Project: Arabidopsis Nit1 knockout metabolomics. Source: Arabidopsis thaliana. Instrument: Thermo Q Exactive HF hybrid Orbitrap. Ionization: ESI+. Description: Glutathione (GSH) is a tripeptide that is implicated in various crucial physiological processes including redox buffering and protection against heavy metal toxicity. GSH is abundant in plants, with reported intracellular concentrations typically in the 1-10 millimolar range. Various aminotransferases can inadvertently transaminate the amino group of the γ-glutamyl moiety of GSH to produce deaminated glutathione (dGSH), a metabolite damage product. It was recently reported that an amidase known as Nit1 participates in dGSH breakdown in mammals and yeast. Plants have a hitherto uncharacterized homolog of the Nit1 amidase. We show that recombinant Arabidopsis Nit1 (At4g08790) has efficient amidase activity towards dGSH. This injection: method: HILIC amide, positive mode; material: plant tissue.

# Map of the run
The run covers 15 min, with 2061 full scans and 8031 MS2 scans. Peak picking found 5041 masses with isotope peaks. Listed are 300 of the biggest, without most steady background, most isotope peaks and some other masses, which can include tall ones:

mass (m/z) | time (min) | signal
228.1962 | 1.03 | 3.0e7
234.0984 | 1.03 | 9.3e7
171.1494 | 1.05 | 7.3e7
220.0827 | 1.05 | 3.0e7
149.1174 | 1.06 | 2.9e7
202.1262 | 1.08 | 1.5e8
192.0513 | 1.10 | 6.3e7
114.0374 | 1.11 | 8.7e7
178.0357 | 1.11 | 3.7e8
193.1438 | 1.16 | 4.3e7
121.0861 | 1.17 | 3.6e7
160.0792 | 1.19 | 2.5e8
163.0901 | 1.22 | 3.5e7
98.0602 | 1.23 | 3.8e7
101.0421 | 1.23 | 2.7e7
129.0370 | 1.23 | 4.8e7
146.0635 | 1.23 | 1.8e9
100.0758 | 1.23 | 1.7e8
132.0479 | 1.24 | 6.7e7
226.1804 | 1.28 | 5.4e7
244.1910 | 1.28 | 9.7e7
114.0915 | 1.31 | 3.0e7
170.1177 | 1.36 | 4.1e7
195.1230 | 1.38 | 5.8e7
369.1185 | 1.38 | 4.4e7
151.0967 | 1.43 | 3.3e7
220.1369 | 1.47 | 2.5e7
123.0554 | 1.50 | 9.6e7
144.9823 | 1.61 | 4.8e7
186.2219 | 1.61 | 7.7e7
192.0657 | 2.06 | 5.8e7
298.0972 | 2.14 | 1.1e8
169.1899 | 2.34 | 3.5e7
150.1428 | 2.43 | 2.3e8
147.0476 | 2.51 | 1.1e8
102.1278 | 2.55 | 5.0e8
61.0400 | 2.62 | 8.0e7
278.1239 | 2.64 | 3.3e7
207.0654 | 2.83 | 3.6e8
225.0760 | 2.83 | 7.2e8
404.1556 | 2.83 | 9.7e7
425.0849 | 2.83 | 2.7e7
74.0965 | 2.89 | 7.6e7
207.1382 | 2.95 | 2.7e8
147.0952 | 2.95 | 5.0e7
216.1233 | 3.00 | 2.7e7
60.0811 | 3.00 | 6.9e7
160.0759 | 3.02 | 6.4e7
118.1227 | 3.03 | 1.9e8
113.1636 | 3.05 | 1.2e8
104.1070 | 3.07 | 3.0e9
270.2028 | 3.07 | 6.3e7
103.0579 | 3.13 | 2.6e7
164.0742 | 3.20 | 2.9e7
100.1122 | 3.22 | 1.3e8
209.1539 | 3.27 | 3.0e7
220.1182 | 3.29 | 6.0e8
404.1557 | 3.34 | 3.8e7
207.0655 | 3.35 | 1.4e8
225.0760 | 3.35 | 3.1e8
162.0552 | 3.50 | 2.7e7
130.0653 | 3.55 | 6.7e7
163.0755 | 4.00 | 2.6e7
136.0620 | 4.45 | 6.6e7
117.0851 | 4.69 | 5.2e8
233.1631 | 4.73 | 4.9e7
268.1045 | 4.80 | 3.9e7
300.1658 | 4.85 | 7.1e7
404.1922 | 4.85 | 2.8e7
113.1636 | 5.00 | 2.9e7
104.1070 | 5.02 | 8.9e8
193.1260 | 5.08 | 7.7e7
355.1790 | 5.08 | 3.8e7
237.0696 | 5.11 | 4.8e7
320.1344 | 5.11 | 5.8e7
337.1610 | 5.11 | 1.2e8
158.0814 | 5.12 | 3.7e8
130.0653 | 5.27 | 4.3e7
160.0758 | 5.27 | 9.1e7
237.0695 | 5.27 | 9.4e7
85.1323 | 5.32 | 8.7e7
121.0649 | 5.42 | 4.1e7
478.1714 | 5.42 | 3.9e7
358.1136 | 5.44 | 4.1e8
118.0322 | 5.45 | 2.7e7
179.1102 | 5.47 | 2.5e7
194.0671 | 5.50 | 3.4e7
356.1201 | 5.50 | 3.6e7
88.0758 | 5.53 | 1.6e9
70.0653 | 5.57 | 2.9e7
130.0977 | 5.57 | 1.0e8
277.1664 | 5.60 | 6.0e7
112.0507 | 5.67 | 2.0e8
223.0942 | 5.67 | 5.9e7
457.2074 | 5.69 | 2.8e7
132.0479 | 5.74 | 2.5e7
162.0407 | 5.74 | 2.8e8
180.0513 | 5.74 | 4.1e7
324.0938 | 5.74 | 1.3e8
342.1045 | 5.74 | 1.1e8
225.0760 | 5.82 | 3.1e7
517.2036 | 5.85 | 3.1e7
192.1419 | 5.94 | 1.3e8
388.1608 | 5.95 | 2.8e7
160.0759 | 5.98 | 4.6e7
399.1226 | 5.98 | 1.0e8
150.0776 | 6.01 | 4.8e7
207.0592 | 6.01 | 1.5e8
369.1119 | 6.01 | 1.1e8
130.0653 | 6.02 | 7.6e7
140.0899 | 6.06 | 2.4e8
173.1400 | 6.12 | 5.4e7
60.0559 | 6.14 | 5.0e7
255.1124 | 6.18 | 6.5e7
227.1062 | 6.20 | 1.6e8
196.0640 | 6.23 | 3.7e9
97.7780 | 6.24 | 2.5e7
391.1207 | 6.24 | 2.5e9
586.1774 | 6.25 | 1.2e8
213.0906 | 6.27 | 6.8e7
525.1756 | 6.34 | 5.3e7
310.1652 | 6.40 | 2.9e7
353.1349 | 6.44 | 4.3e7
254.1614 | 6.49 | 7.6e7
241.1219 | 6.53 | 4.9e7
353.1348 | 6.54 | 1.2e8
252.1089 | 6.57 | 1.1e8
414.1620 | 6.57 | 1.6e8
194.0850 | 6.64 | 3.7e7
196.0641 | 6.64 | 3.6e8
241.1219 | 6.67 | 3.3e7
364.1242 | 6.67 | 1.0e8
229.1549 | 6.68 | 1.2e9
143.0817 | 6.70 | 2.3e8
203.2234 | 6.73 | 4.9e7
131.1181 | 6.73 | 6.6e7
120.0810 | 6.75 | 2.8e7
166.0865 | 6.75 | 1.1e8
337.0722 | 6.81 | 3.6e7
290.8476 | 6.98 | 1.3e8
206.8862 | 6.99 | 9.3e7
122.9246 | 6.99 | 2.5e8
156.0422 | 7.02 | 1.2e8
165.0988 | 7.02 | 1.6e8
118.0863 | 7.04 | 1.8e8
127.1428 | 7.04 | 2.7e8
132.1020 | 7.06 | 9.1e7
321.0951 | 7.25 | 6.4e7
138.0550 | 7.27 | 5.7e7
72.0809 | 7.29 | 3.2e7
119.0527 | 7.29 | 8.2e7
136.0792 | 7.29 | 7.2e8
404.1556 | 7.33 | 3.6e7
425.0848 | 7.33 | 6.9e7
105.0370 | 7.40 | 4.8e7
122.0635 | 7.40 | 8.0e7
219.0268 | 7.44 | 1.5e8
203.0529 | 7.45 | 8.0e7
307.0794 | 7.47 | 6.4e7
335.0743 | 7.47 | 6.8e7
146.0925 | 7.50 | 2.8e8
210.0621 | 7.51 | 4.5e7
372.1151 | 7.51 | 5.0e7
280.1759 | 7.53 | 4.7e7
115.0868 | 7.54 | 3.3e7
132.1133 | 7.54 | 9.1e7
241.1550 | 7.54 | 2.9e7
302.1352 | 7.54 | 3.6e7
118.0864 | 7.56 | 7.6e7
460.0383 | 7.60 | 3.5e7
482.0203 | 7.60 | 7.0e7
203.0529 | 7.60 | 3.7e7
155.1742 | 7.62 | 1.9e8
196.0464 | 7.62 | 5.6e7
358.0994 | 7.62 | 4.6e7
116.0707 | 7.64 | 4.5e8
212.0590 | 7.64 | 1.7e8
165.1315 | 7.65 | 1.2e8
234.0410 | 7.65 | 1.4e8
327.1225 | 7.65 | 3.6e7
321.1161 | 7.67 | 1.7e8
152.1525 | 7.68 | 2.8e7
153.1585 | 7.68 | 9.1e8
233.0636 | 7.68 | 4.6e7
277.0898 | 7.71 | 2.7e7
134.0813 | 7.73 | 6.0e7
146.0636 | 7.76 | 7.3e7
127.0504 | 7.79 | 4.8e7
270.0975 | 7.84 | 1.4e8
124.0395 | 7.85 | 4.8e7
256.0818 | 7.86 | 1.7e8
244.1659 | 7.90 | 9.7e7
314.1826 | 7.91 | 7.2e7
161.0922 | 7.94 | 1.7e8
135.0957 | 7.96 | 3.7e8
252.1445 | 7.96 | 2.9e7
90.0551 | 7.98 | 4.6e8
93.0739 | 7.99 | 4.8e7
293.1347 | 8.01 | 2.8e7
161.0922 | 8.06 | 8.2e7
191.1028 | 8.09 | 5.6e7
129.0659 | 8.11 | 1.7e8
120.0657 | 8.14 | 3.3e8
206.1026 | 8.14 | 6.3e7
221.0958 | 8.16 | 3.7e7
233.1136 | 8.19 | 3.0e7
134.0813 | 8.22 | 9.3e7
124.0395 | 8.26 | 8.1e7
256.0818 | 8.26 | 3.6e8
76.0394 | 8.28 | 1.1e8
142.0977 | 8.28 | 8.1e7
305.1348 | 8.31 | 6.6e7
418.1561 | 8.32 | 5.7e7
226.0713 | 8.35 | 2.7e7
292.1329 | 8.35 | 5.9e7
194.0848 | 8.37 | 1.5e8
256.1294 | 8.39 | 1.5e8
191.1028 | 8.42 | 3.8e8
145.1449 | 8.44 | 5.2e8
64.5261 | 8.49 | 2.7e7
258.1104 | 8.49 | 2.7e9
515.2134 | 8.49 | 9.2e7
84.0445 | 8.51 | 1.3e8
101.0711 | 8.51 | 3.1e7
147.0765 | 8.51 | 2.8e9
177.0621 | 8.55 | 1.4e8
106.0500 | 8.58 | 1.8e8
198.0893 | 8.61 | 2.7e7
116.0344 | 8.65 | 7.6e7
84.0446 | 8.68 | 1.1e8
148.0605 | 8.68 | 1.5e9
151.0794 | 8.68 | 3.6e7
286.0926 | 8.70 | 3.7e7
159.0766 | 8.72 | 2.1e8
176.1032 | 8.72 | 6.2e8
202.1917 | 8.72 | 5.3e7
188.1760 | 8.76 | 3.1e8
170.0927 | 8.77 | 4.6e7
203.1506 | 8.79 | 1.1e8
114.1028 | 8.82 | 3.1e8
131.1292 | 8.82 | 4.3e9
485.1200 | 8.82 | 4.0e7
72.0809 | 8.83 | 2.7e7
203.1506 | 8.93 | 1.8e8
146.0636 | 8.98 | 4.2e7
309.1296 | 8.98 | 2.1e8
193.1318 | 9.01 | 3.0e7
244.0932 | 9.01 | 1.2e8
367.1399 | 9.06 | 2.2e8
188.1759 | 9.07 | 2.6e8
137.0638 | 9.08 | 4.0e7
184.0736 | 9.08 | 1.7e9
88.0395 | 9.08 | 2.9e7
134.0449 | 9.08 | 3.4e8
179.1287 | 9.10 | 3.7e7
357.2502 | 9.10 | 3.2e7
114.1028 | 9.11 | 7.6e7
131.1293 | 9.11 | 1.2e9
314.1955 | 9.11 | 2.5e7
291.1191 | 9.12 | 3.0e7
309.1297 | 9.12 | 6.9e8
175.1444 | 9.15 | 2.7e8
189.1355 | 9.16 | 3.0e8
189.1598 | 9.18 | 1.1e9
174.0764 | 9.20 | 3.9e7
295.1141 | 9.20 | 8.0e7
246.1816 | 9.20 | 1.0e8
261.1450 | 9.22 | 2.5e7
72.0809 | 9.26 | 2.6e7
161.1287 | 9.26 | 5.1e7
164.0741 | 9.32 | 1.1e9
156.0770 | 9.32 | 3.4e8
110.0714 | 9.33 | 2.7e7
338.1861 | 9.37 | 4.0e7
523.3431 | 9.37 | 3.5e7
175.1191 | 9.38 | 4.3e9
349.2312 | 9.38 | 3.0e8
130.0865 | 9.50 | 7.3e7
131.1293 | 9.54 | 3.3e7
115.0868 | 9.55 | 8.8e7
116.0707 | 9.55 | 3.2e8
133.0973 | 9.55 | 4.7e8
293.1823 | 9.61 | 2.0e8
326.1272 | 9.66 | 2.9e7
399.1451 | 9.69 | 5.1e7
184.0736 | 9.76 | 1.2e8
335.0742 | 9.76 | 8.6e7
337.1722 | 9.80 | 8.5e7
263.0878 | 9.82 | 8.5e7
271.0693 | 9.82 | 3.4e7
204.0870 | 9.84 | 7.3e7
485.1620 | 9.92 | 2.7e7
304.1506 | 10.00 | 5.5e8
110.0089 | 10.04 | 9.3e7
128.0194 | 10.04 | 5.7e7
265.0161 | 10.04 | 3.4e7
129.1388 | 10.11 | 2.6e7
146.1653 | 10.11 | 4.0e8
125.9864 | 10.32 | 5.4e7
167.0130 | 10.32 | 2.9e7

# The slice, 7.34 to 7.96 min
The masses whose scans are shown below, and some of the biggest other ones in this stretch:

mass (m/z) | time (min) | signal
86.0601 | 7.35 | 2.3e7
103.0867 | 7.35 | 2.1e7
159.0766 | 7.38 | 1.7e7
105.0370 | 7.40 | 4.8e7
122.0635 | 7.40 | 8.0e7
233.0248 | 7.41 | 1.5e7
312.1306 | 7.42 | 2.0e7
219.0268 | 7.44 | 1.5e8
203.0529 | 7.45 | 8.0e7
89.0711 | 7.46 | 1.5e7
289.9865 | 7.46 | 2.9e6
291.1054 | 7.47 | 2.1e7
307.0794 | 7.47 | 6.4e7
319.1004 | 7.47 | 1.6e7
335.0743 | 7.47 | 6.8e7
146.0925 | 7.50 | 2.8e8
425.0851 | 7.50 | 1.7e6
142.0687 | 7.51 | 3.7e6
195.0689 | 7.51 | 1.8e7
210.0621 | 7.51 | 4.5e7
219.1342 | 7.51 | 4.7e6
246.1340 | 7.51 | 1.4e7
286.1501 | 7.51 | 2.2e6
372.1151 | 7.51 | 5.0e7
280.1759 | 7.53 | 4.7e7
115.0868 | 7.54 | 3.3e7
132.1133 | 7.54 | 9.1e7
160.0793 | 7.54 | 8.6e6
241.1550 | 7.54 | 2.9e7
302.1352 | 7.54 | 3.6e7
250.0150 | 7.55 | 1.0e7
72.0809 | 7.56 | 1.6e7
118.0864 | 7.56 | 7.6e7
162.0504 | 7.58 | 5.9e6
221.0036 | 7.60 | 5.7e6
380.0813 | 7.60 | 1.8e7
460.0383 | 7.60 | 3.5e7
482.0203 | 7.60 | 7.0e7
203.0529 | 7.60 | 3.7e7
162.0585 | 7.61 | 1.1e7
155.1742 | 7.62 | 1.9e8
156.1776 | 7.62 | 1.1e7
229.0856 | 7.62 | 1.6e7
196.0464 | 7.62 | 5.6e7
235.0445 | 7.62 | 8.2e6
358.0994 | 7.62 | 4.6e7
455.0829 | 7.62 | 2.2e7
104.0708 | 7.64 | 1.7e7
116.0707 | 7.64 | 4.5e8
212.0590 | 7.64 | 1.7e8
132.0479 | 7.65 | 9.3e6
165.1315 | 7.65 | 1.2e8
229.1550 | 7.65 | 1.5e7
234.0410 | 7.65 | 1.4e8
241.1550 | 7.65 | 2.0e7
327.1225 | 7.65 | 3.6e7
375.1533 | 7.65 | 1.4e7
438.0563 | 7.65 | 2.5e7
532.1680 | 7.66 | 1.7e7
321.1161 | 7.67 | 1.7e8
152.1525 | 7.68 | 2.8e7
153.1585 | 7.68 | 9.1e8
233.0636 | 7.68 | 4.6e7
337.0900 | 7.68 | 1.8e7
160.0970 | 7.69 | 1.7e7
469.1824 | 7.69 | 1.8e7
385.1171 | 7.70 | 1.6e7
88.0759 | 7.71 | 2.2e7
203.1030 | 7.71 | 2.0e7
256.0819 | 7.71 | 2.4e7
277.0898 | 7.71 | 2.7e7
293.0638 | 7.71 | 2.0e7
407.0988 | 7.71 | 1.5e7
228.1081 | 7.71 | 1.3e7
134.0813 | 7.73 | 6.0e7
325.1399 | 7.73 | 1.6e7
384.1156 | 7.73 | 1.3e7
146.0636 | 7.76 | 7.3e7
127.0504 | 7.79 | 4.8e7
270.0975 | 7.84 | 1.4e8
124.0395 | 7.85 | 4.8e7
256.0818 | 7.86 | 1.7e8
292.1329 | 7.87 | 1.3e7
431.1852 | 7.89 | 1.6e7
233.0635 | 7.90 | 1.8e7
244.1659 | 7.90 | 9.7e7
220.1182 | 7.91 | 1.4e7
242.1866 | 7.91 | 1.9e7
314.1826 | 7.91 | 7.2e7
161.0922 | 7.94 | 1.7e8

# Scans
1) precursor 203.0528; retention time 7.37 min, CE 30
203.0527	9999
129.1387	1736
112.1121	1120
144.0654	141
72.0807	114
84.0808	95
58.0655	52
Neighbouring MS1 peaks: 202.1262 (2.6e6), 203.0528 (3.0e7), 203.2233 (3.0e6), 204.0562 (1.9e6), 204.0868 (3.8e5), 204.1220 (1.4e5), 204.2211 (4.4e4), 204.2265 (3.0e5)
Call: Best ion formula, uncertain: C6H12NaO6+. This scan alone may not settle the call.

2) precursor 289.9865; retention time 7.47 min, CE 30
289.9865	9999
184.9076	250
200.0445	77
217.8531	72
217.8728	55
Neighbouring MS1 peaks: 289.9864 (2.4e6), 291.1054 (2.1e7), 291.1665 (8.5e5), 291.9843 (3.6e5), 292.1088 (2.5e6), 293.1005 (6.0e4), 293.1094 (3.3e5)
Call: Likely inorganic or metal-containing ion.

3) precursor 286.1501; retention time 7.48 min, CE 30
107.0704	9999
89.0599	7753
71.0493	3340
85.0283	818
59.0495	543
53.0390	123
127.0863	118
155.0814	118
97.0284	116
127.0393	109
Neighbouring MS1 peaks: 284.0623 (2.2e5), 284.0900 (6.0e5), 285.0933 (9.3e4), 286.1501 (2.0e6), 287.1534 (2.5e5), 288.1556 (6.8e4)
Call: Composition C10H24NO8+; not identified further.
Fragment ions:
- 107.0704 = C4H11O3+
- 89.0599 = C4H9O2+
- 85.0283 = C4H5O2+
- 71.0493 = C4H7O+
- 59.0495 = C3H7O+

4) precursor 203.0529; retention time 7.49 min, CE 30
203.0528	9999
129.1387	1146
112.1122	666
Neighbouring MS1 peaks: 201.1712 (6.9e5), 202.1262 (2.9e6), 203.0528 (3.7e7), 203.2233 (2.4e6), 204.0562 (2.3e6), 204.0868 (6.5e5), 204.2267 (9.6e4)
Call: Best ion formula, uncertain: C6H12NaO6+. This scan alone may not settle the call.

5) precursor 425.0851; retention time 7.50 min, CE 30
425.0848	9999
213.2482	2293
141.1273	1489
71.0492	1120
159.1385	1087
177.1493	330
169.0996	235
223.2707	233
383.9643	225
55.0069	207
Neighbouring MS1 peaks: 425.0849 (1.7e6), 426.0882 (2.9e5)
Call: Composition C17H22KO10+; not identified further. Class: Organooxygen compounds. Another ion of the same compound would help confirm this.
Fragment ions:
- 425.0848 = C17H22KO10+ (precursor)
- 159.1385 = C9H19O2+
- 141.1273 = C9H17O+
- 71.0492 = C4H7O+

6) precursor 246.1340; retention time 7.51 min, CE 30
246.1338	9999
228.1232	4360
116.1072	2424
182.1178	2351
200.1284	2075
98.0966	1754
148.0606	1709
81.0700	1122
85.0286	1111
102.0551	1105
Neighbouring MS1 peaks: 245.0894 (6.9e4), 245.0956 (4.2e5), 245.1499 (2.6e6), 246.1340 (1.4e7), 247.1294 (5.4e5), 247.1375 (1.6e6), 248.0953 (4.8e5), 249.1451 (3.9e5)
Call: Likely formula C11H19NO5 ([M+H]+, ion C11H20NO5+).
Fragment ions:
- 246.1338 = C11H20NO5+ (precursor)
- 228.1232 = C11H18NO4+
- 200.1284 = C10H18NO3+
- 182.1178 = C10H16NO2+
- 148.0606 = C5H10NO4+
- 116.1072 = C6H14NO+
- 102.0551 = C4H8NO2+
- 98.0966 = C6H12N+
- 85.0286 = C4H5O2+
- 81.0700 = C6H9+

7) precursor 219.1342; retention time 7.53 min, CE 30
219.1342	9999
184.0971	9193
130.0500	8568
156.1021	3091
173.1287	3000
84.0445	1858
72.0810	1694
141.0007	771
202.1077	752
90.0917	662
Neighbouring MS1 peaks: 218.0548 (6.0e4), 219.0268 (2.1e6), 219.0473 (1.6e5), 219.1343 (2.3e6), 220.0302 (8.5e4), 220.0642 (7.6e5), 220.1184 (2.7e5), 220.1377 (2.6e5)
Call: Likely formula C9H18N2O4 ([M+H]+, ion C9H19N2O4+).
Fragment ions:
- 219.1342 = C9H19N2O4+ (precursor)
- 202.1077 = C9H16NO4+
- 184.0971 = C9H14NO3+
- 173.1287 = C8H17N2O2+
- 156.1021 = C8H14NO2+
- 130.0500 = C5H8NO3+
- 90.0917 = C4H12NO+
- 84.0445 = C4H6NO+
- 72.0810 = C4H10N+

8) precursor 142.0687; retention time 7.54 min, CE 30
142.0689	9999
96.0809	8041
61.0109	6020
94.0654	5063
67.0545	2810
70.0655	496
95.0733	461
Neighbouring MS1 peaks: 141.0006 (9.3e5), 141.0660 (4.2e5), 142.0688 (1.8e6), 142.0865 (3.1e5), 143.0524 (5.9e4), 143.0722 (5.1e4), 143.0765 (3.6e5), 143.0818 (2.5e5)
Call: Composition C7H12NS+; not identified further.
Fragment ions:
- 142.0689 = C7H12NS+ (precursor)
- 96.0809 = C6H10N+
- 94.0654 = C6H8N+
- 70.0655 = C4H8N+
- 67.0545 = C5H7+
- 61.0109 = C2H5S+

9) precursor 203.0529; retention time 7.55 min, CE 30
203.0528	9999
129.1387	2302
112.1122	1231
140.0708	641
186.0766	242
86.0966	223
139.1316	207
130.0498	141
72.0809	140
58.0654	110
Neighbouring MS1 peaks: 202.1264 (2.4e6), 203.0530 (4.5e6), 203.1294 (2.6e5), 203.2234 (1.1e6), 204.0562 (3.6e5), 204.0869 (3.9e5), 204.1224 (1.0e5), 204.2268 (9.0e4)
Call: Best ion formula, uncertain: C6H12NaO6+. This scan alone may not settle the call.

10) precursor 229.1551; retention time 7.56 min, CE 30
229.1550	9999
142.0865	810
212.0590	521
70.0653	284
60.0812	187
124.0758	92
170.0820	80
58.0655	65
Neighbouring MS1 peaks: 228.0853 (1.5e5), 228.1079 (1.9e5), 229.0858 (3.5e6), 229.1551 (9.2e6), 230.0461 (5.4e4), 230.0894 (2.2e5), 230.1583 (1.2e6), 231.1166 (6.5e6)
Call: Tentatively Tmap, CC(C(=O)N1CCCC1C(=O)[O-])[N+](C)(C)C (C11H21N2O3, [M]+). Class: Carboxylic acids and derivatives.
Ranked candidates for C11H20N2O3 [M]+:
- Tmap, CC(C(=O)N1CCCC1C(=O)[O-])[N+](C)(C)C (68%)
- other (32%)
Fragment ions:
- 229.1550 = C11H21N2O3+ (precursor)
- 170.0820 = C8H12NO3+
- 142.0865 = C7H12NO2+
- 124.0758 = C7H10NO+
- 70.0653 = C4H8N+
- 60.0812 = C3H10N+
- 58.0655 = C3H8N+

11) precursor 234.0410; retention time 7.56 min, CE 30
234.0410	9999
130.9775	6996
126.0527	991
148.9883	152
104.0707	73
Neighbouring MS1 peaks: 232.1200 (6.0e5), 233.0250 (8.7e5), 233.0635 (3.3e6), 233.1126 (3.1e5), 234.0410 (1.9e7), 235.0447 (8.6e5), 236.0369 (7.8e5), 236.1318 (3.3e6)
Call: Best ion formula, uncertain: C6H13NNaO5S+.
Ranked candidates for C6H13NO5S [M+Na]+:
- C[N+](C)(CCS(=O)(=O)O)CC(=O)[O-] (in silico) (15%)
- other (85%)
Fragment ions:
- 234.0410 = C6H13NNaO5S+ (precursor)
- 130.9775 = C2H4NaO3S+
- 126.0527 = C4H9NNaO2+

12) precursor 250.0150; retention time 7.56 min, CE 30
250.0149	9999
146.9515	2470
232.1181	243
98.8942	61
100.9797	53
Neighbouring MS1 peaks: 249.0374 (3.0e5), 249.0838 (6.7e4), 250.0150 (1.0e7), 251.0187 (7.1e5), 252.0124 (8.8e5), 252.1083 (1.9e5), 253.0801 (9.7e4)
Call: Likely inorganic or metal-containing ion.

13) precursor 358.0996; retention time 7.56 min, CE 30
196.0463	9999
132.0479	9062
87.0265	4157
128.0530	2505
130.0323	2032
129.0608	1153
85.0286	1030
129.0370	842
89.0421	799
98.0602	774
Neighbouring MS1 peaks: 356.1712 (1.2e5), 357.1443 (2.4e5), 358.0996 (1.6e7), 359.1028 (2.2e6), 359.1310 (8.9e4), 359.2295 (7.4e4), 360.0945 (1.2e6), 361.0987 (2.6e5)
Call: [M+H]+ of C12H23NO7S2; a weak lead is CS(=O)CCCCC(=NO)SC1OC(CO)C(O)C(O)C1O or something close to it. Class: Organooxygen compounds.
Ranked candidates for C12H23NO7S2 [M+H]+:
- CS(=O)CCCCC(=NO)SC1OC(CO)C(O)C(O)C1O (40%)
- other (60%)
Fragment ions:
- 196.0463 = C6H14NO2S2+
- 132.0479 = C5H10NOS+
- 130.0323 = C5H8NOS+
- 129.0370 = C6H9OS+
- 128.0530 = C6H10NS+
- 98.0602 = C5H8NO+
- 89.0421 = C4H9S+
- 87.0265 = C4H7S+
- 85.0286 = C4H5O2+

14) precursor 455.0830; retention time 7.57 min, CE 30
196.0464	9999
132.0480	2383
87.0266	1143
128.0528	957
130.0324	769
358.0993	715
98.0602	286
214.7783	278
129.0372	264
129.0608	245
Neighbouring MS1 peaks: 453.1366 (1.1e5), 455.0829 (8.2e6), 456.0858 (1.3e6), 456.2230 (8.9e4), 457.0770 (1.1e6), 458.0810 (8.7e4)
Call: Neutral formula C12H23NO10S3 ([M+NH4]+); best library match Glucoraphanin, SMILES C1(SC(CCCCS(C)=O)=NOS(=O)(=O)O)OC(CO)C(O)C(O)C1O.
Fragment ions:
- 358.0993 = C12H24NO7S2+ (piece *ON=C(CCCCS(C)=O)SC1OC(CO)C(O)C(O)C1O)
- 132.0480 = C5H10NOS+
- 130.0324 = C5H8NOS+
- 129.0372 = C6H9OS+
- 128.0528 = C6H10NS+
- 98.0602 = C5H8NO+
- 87.0266 = C4H7S+

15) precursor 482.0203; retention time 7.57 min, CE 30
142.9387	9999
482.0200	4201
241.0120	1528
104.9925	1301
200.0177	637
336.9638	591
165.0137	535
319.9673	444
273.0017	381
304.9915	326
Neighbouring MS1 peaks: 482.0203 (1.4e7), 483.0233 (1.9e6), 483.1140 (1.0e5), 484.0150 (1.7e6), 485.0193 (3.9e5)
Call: Elutes with scan 14, and the two masses fit one molecule, C12H23NO10S3, as [M+NH4]+ there and [M+2Na-H]+ here. From this scan alone: No annotation.

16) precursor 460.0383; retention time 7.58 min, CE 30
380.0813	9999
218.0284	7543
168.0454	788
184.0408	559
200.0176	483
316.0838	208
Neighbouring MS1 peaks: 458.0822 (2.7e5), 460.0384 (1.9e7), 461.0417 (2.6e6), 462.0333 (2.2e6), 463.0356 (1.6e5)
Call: Appears at about the same time as scan 14, and the two masses fit one molecule, C12H23NO10S3, as [M+NH4]+ there and [M+Na]+ here. [M+Na]+ of C12H23NO10S3, probably Glucoraphanin, C[S+]([O-])CCCCC(=NOS(=O)(=O)O)SC1OC(CO)C(O)C(O)C1O.
Ranked candidates for C12H23NO10S3 [M+Na]+:
- Glucoraphanin, C[S+]([O-])CCCCC(=NOS(=O)(=O)O)SC1OC(CO)C(O)C(O)C1O (82%)
- other (18%)
Fragment ions:
- 380.0813 = C12H23NNaO7S2+
- 184.0408 = C6H11NNaO2S+

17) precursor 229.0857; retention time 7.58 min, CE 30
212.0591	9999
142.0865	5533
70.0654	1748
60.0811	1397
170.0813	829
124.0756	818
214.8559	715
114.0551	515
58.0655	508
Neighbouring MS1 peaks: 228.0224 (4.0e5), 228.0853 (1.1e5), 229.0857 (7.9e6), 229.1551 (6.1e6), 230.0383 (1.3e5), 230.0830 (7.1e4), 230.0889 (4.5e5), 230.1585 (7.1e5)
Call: Mass differences fit NH3 to 212.0591. Low-mass fragments fit 124.0756 C7H10NO+, 70.0654 C4H8N+, 60.0811 C3H10N+, 58.0655 C3H8N+. Often a marker: 70.0654 (proline immonium); isomers are possible.

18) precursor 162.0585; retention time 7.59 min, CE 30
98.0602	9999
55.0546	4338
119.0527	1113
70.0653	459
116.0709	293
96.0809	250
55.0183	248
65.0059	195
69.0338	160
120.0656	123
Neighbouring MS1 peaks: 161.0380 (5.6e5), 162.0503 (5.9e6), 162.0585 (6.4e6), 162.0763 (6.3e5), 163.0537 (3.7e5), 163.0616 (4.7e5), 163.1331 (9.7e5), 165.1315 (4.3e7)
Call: Likely formula C6H11NO2S ([M+H]+, ion C6H12NO2S+). The spectrum may be mixed.
Ranked candidates for C6H11NO2S [M+H]+:
- C[S+]([O-])CCCCN=C=O (in silico) (19%)
- other (81%)
Fragment ions:
- 119.0527 = C5H11OS+
- 98.0602 = C5H8NO+
- 70.0653 = C4H8N+
- 55.0546 = C4H7+

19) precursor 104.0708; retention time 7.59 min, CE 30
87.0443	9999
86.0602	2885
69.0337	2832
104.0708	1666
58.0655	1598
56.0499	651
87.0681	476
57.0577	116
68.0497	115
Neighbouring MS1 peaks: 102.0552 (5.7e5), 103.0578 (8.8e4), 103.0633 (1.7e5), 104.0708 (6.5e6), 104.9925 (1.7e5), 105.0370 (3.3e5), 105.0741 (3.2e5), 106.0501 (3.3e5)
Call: [M+H]+ of C4H9NO2, probably gamma-Aminobutyric acid, NCCCC(=O)O.
Ranked candidates for C4H9NO2 [M+H]+:
- gamma-Aminobutyric acid, NCCCC(=O)O (75%)
- other (25%)
Fragment ions:
- 104.0708 = C4H10NO2+ (precursor)
- 87.0443 = C4H7O2+
- 86.0602 = C4H8NO+
- 69.0337 = C4H5O+
- 58.0655 = C3H8N+
- 56.0499 = C3H6N+

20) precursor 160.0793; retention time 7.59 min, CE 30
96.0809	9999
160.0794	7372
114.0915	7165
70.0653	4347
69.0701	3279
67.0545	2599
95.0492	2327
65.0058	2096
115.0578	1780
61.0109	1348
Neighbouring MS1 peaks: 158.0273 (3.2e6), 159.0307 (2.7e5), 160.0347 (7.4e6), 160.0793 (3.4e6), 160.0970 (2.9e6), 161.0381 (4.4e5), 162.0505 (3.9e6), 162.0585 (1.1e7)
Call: Likely formula C7H13NOS ([M+H]+, ion C7H14NOS+). The spectrum may be mixed.
Ranked candidates for C7H13NOS [M+H]+:
- 6-methylsulfinylhexanenitrile, C[S+]([O-])CCCCCC#N (40%)
- 6-(methylthio)hexanenitrile oxide, CSCCCCCC#[N+][O-] (9%)
- other (51%)
Fragment ions:
- 160.0794 = C7H14NOS+ (precursor)
- 115.0578 = C6H11S+
- 114.0915 = C6H12NO+
- 96.0809 = C6H10N+
- 95.0492 = C6H7O+
- 70.0653 = C4H8N+
- 69.0701 = C5H9+
- 67.0545 = C5H7+
- 65.0058 = CH5OS+
- 61.0109 = C2H5S+

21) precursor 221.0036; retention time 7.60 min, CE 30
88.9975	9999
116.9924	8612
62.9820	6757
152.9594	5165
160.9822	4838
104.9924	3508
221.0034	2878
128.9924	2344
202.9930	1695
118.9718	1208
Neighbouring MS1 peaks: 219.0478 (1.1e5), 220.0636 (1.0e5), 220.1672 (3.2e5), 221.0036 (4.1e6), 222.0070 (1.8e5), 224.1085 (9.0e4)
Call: Mass differences fit H2O to 202.9930, C2H4O2 to 160.9822.

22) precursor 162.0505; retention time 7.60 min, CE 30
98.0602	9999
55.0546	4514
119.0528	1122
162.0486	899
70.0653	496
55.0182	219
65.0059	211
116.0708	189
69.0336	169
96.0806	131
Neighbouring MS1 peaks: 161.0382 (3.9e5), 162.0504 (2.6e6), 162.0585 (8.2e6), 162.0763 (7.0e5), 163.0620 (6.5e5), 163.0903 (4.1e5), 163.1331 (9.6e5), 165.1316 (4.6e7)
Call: Unassigned. The spectrum may be mixed.

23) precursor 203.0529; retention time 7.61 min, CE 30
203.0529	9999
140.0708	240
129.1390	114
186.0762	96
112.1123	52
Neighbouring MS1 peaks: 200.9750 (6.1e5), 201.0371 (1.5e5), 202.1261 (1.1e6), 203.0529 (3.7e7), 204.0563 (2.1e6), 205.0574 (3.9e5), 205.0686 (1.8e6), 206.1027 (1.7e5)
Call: Best ion formula, uncertain: C6H12NaO6+. This scan alone may not settle the call.

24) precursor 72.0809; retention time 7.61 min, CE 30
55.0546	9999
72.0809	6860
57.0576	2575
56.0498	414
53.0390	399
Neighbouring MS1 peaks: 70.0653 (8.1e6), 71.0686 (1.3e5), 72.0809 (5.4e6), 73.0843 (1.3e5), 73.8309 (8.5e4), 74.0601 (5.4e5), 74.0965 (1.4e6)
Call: Composition C4H10N+; not identified further.
Fragment ions:
- 72.0809 = C4H10N+ (precursor)
- 56.0498 = C3H6N+
- 55.0546 = C4H7+

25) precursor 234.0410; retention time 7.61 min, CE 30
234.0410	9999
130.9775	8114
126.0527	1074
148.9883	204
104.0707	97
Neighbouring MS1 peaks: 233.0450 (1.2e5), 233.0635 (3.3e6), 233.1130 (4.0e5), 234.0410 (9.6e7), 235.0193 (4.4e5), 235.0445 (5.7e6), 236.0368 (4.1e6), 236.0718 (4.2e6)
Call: Best ion formula, uncertain: C6H13NNaO5S+.
Ranked candidates for C6H13NO5S [M+Na]+:
- C[N+](C)(CCS(=O)(=O)O)CC(=O)[O-] (in silico) (15%)
- other (85%)
Fragment ions:
- 234.0410 = C6H13NNaO5S+ (precursor)
- 130.9775 = C2H4NaO3S+
- 126.0527 = C4H9NNaO2+

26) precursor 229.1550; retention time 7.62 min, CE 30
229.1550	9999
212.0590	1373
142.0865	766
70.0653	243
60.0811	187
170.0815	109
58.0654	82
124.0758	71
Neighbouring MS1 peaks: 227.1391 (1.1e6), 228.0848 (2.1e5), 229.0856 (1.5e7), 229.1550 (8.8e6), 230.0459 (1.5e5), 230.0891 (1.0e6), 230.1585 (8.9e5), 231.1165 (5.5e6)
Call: Best ion formula, uncertain: C11H21N2O3+. The spectrum may be mixed.

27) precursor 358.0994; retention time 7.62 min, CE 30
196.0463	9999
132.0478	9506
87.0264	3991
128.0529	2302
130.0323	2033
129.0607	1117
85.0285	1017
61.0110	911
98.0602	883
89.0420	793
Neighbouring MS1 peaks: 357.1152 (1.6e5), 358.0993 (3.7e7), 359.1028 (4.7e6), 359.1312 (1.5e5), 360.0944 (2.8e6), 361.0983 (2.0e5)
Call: [M+H]+ of C12H23NO7S2; a weak lead is CS(=O)CCCCC(=NO)SC1OC(CO)C(O)C(O)C1O or something close to it.
Ranked candidates for C12H23NO7S2 [M+H]+:
- CS(=O)CCCCC(=NO)SC1OC(CO)C(O)C(O)C1O (40%)
- other (60%)
Fragment ions:
- 196.0463 = C6H14NO2S2+
- 132.0478 = C5H10NOS+
- 130.0323 = C5H8NOS+
- 128.0529 = C6H10NS+
- 98.0602 = C5H8NO+
- 89.0420 = C4H9S+
- 87.0264 = C4H7S+
- 85.0285 = C4H5O2+
- 61.0110 = C2H5S+

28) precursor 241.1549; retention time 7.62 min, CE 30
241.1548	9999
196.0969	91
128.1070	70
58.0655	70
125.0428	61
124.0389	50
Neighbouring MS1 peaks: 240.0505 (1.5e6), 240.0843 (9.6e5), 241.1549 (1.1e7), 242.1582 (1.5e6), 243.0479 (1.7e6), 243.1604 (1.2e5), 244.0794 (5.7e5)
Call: Best ion formula, uncertain: C12H21N2O3+.
Fragment ions:
- 241.1548 = C12H21N2O3+ (precursor)
- 196.0969 = C10H14NO3+
- 128.1070 = C7H14NO+
- 124.0389 = C6H6NO2+
- 58.0655 = C3H8N+

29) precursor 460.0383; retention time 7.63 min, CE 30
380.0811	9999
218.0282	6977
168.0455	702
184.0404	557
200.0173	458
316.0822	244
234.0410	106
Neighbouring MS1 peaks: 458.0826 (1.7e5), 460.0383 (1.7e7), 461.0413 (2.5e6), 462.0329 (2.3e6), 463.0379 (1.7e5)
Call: Elutes with scan 14, and together they fit one molecule, C12H23NO10S3, as [M+NH4]+ there and [M+Na]+ here. [M+Na]+ of C12H23NO10S3, probably Glucoraphanin, C[S+]([O-])CCCCC(=NOS(=O)(=O)O)SC1OC(CO)C(O)C(O)C1O.
Ranked candidates for C12H23NO10S3 [M+Na]+:
- Glucoraphanin, C[S+]([O-])CCCCC(=NOS(=O)(=O)O)SC1OC(CO)C(O)C(O)C1O (82%)
- other (18%)
Fragment ions:
- 380.0811 = C12H23NNaO7S2+

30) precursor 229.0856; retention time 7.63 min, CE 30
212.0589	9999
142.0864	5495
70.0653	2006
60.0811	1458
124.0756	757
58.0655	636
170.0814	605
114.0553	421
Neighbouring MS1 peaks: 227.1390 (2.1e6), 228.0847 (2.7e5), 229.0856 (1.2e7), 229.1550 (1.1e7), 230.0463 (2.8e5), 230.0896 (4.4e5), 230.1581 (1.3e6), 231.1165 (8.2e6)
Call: Mass differences fit NH3 to 212.0589. Low-mass fragments fit 124.0756 C7H10NO+, 70.0653 C4H8N+, 60.0811 C3H10N+, 58.0655 C3H8N+. Often a marker: 70.0653 (proline immonium); isomers are possible. Formula candidates: C8H14N4O2P+ 0.12.

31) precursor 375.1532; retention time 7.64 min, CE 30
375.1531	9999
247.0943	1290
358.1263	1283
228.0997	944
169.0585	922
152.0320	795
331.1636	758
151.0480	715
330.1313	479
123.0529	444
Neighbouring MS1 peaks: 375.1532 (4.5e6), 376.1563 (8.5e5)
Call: Likely formula C17H24N2O6 ([M+Na]+, ion C17H24N2NaO6+). Class: Carboxylic acids and derivatives.
Fragment ions:
- 375.1531 = C17H24N2NaO6+ (precursor)
- 358.1263 = C17H21NNaO6+
- 331.1636 = C16H24N2NaO4+
- 330.1313 = C16H21NNaO5+
- 247.0943 = C12H16NaO4+
- 228.0997 = C12H15NNaO2+
- 169.0585 = C5H10N2NaO3+
- 152.0320 = C5H7NNaO3+
- 151.0480 = C5H8N2NaO2+
- 123.0529 = C4H8N2NaO+

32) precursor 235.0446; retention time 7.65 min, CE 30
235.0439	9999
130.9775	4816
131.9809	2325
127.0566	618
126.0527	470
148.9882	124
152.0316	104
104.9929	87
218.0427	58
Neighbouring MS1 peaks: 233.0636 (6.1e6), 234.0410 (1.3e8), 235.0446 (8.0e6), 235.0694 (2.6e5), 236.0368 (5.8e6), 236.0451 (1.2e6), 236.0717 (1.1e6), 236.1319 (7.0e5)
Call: Likely inorganic or metal-containing ion.

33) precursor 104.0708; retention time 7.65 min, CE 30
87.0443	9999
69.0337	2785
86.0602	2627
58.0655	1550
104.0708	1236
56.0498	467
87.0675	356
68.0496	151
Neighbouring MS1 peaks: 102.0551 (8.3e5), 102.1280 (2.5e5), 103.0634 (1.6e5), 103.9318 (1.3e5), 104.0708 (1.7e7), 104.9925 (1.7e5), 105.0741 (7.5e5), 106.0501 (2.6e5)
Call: [M+H]+ of C4H9NO2, probably gamma-Aminobutyric acid, NCCCC(=O)O.
Ranked candidates for C4H9NO2 [M+H]+:
- gamma-Aminobutyric acid, NCCCC(=O)O (75%)
- other (25%)
Fragment ions:
- 104.0708 = C4H10NO2+ (precursor)
- 87.0443 = C4H7O2+
- 86.0602 = C4H8NO+
- 69.0337 = C4H5O+
- 58.0655 = C3H8N+
- 56.0498 = C3H6N+

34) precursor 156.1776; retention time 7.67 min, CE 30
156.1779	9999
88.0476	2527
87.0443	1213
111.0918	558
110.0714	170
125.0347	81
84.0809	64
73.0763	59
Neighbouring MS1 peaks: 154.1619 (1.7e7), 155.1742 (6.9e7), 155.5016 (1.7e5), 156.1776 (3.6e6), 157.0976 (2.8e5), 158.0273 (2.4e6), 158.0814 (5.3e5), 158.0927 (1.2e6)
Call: No annotation.

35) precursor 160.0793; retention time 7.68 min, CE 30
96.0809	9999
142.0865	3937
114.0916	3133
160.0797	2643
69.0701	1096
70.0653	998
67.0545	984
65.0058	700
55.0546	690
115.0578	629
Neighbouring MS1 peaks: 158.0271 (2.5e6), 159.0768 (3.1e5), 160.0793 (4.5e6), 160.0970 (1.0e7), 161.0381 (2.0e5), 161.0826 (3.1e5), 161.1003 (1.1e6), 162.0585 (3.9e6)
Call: Likely formula C7H13NOS ([M+H]+, ion C7H14NOS+). The spectrum may be mixed.
Ranked candidates for C7H13NOS [M+H]+:
- 6-methylsulfinylhexanenitrile, C[S+]([O-])CCCCCC#N (40%)
- 6-(methylthio)hexanenitrile oxide, CSCCCCCC#[N+][O-] (9%)
- other (51%)
Fragment ions:
- 160.0797 = C7H14NOS+ (precursor)
- 115.0578 = C6H11S+
- 114.0916 = C6H12NO+
- 96.0809 = C6H10N+
- 70.0653 = C4H8N+
- 69.0701 = C5H9+
- 67.0545 = C5H7+
- 65.0058 = CH5OS+
- 55.0546 = C4H7+

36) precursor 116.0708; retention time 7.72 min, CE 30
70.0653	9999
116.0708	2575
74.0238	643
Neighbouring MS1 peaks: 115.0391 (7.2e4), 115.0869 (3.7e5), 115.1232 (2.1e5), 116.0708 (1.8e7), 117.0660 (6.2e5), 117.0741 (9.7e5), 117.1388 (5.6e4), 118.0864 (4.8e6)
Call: Composition C5H10NO2+; not identified further. Possibly formed in the source.
Fragment ions:
- 116.0708 = C5H10NO2+ (precursor)
- 74.0238 = C2H4NO2+
- 70.0653 = C4H8N+

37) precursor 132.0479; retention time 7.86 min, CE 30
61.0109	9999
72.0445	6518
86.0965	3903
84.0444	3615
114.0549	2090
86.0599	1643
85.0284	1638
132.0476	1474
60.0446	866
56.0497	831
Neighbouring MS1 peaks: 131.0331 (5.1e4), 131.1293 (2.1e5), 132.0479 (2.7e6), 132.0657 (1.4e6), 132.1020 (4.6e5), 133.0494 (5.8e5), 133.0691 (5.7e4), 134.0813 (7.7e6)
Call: Mass differences fit CH4S to 84.0444. Low-mass fragments fit 86.0599 C4H8NO+, 84.0444 C4H6NO+, 72.0445 C3H6NO+, 60.0446 C2H6NO+, 56.0497 C3H6N+. Often a marker: 84.0444 (glutamate or glutamine fragment); isomers are possible.

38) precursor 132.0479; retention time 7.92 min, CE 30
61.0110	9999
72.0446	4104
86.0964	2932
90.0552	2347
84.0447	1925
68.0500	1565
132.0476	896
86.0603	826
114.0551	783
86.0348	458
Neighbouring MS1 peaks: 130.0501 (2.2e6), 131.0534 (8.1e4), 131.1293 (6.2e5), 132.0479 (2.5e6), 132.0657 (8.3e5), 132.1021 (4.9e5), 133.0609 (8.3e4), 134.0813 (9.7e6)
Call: Likely formula C5H9NOS ([M+H]+, ion C5H10NOS+).
Ranked candidates for C5H9NOS [M+H]+:
- N-(2-sulfanylethyl)prop-2-enamide, C=CC(=O)NCCS (13%)
- N-(methylsulfanylmethyl)prop-2-enamide, C=CC(=O)NCSC (9%)
- other (78%)
Fragment ions:
- 132.0476 = C5H10NOS+ (precursor)
- 86.0603 = C4H8NO+
- 84.0447 = C4H6NO+
- 72.0446 = C3H6NO+
- 68.0500 = C4H6N+
- 61.0110 = C2H5S+

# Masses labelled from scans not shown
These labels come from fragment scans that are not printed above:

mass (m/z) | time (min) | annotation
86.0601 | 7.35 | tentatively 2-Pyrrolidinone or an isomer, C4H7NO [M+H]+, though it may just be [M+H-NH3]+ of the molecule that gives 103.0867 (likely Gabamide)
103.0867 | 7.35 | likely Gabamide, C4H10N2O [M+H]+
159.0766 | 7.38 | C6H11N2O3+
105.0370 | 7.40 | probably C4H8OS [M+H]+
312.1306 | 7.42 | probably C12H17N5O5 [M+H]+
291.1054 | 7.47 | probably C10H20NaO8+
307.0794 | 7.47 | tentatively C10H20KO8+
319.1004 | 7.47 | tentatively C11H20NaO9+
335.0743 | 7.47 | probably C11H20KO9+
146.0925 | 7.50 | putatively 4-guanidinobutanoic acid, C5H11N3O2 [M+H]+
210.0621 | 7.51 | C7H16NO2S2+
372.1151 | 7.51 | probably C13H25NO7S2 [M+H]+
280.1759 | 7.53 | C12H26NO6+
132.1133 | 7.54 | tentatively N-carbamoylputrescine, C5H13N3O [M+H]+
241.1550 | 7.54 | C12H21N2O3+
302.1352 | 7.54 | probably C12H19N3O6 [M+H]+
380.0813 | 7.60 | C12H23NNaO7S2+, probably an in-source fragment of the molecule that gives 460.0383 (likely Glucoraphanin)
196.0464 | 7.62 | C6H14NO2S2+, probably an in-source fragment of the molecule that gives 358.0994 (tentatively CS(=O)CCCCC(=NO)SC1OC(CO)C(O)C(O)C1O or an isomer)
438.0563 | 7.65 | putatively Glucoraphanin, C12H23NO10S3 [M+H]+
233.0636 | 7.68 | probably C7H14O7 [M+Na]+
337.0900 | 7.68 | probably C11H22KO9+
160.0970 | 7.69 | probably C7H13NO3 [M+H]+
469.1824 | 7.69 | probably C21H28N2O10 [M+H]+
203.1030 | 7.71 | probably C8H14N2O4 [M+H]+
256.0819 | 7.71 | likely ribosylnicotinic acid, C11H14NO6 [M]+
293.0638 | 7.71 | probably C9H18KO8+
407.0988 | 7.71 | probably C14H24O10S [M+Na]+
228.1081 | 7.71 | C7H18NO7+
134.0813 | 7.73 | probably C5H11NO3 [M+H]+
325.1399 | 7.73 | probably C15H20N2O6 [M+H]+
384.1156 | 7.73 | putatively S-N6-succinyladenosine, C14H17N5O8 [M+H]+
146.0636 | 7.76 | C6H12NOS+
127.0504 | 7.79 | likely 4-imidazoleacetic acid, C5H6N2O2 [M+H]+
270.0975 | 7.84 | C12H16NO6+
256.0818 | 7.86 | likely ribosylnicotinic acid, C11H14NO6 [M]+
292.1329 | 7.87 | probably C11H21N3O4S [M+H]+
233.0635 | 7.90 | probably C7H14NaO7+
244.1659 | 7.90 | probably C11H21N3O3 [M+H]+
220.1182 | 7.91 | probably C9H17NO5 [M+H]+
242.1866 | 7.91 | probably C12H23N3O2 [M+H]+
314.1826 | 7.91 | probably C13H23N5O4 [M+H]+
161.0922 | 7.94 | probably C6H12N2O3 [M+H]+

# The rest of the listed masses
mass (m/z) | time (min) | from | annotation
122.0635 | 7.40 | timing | probably [M+NH4]+ of the molecule that gives 105.0370 (C4H8OS)
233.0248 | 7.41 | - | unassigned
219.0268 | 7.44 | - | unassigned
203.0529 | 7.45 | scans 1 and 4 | tentatively C6H12NaO6+
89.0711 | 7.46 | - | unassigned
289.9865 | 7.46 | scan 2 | probably an inorganic or metal-containing ion
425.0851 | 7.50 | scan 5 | probably C17H22KO10+
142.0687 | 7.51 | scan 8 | C7H12NS+
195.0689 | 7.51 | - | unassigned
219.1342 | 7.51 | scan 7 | probably C9H18N2O4 [M+H]+
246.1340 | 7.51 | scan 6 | probably C11H19NO5 [M+H]+
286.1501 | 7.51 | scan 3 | C10H24NO8+
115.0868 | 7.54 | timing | probably [M+H-NH3]+ of the molecule that gives 132.1133 (tentatively N-carbamoylputrescine)
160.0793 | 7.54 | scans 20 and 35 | probably C7H13NOS [M+H]+ (the spectrum may be mixed)
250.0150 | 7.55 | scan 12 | probably an inorganic or metal-containing ion
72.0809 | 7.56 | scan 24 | C4H10N+
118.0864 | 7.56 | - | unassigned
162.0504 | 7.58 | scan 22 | unassigned
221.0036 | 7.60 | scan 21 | unassigned
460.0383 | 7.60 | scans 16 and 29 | likely Glucoraphanin, C12H23NO10S3 [M+Na]+
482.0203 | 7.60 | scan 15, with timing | probably [M+2Na-H]+ of the molecule that gives 460.0383 (likely Glucoraphanin)
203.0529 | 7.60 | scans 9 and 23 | tentatively C6H12NaO6+
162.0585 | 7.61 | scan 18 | probably C6H11NO2S [M+H]+ (the spectrum may be mixed)
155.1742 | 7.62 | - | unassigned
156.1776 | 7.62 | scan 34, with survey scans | probably an isotope peak of 155.1742
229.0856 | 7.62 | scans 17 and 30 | unassigned
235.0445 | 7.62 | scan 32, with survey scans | probably an isotope peak of 234.0410
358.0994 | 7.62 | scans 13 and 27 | tentatively CS(=O)CCCCC(=NO)SC1OC(CO)C(O)C(O)C1O or an isomer, C12H23NO7S2 [M+H]+
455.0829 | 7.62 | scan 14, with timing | probably [M+NH4]+ of the molecule that gives 460.0383 (likely Glucoraphanin)
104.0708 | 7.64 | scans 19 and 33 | likely gamma-Aminobutyric acid, C4H9NO2 [M+H]+
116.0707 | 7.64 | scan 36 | C5H10NO2+
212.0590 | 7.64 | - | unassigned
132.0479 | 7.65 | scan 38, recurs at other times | probably C5H9NOS [M+H]+ (perhaps background, or a peak's tail)
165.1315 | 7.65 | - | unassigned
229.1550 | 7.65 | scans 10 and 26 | tentatively Tmap, C11H21N2O3 [M]+
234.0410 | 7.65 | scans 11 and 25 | tentatively C6H13NNaO5S+
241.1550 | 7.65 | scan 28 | tentatively C12H21N2O3+
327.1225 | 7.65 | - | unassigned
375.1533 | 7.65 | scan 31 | probably C17H24N2O6 [M+Na]+
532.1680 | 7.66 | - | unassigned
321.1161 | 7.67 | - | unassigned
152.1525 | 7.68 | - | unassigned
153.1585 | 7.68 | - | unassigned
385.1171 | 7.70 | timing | probably [M+H]+ of the molecule that gives 407.0988 (C14H24O10S)
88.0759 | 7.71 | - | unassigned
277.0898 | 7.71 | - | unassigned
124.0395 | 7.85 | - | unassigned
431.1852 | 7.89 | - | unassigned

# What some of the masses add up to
- At 7.40 min, 2 masses probably come from one molecule, C4H8OS: 105.0370 [M+H]+ and 122.0635 [M+NH4]+.
- At 7.54 min, 2 masses probably come from one molecule, tentatively N-carbamoylputrescine (C5H13N3O): 132.1133 [M+H]+ and 115.0868 [M+H-NH3]+.
- At 7.60 min, 4 masses probably come from one molecule, likely Glucoraphanin (C12H23NO10S3): 460.0383 [M+Na]+, 455.0829 [M+NH4]+, 482.0203 [M+2Na-H]+ and 380.0813 fragment.
- At 7.62 min, 2 masses probably come from one molecule, tentatively CS(=O)CCCCC(=NO)SC1OC(CO)C(O)C(O)C1O or an isomer (C12H23NO7S2): 358.0994 [M+H]+ and 196.0464 fragment.
- At 7.71 min, 2 masses probably come from one molecule, C14H24O10S: 407.0988 [M+Na]+ and 385.1171 [M+H]+.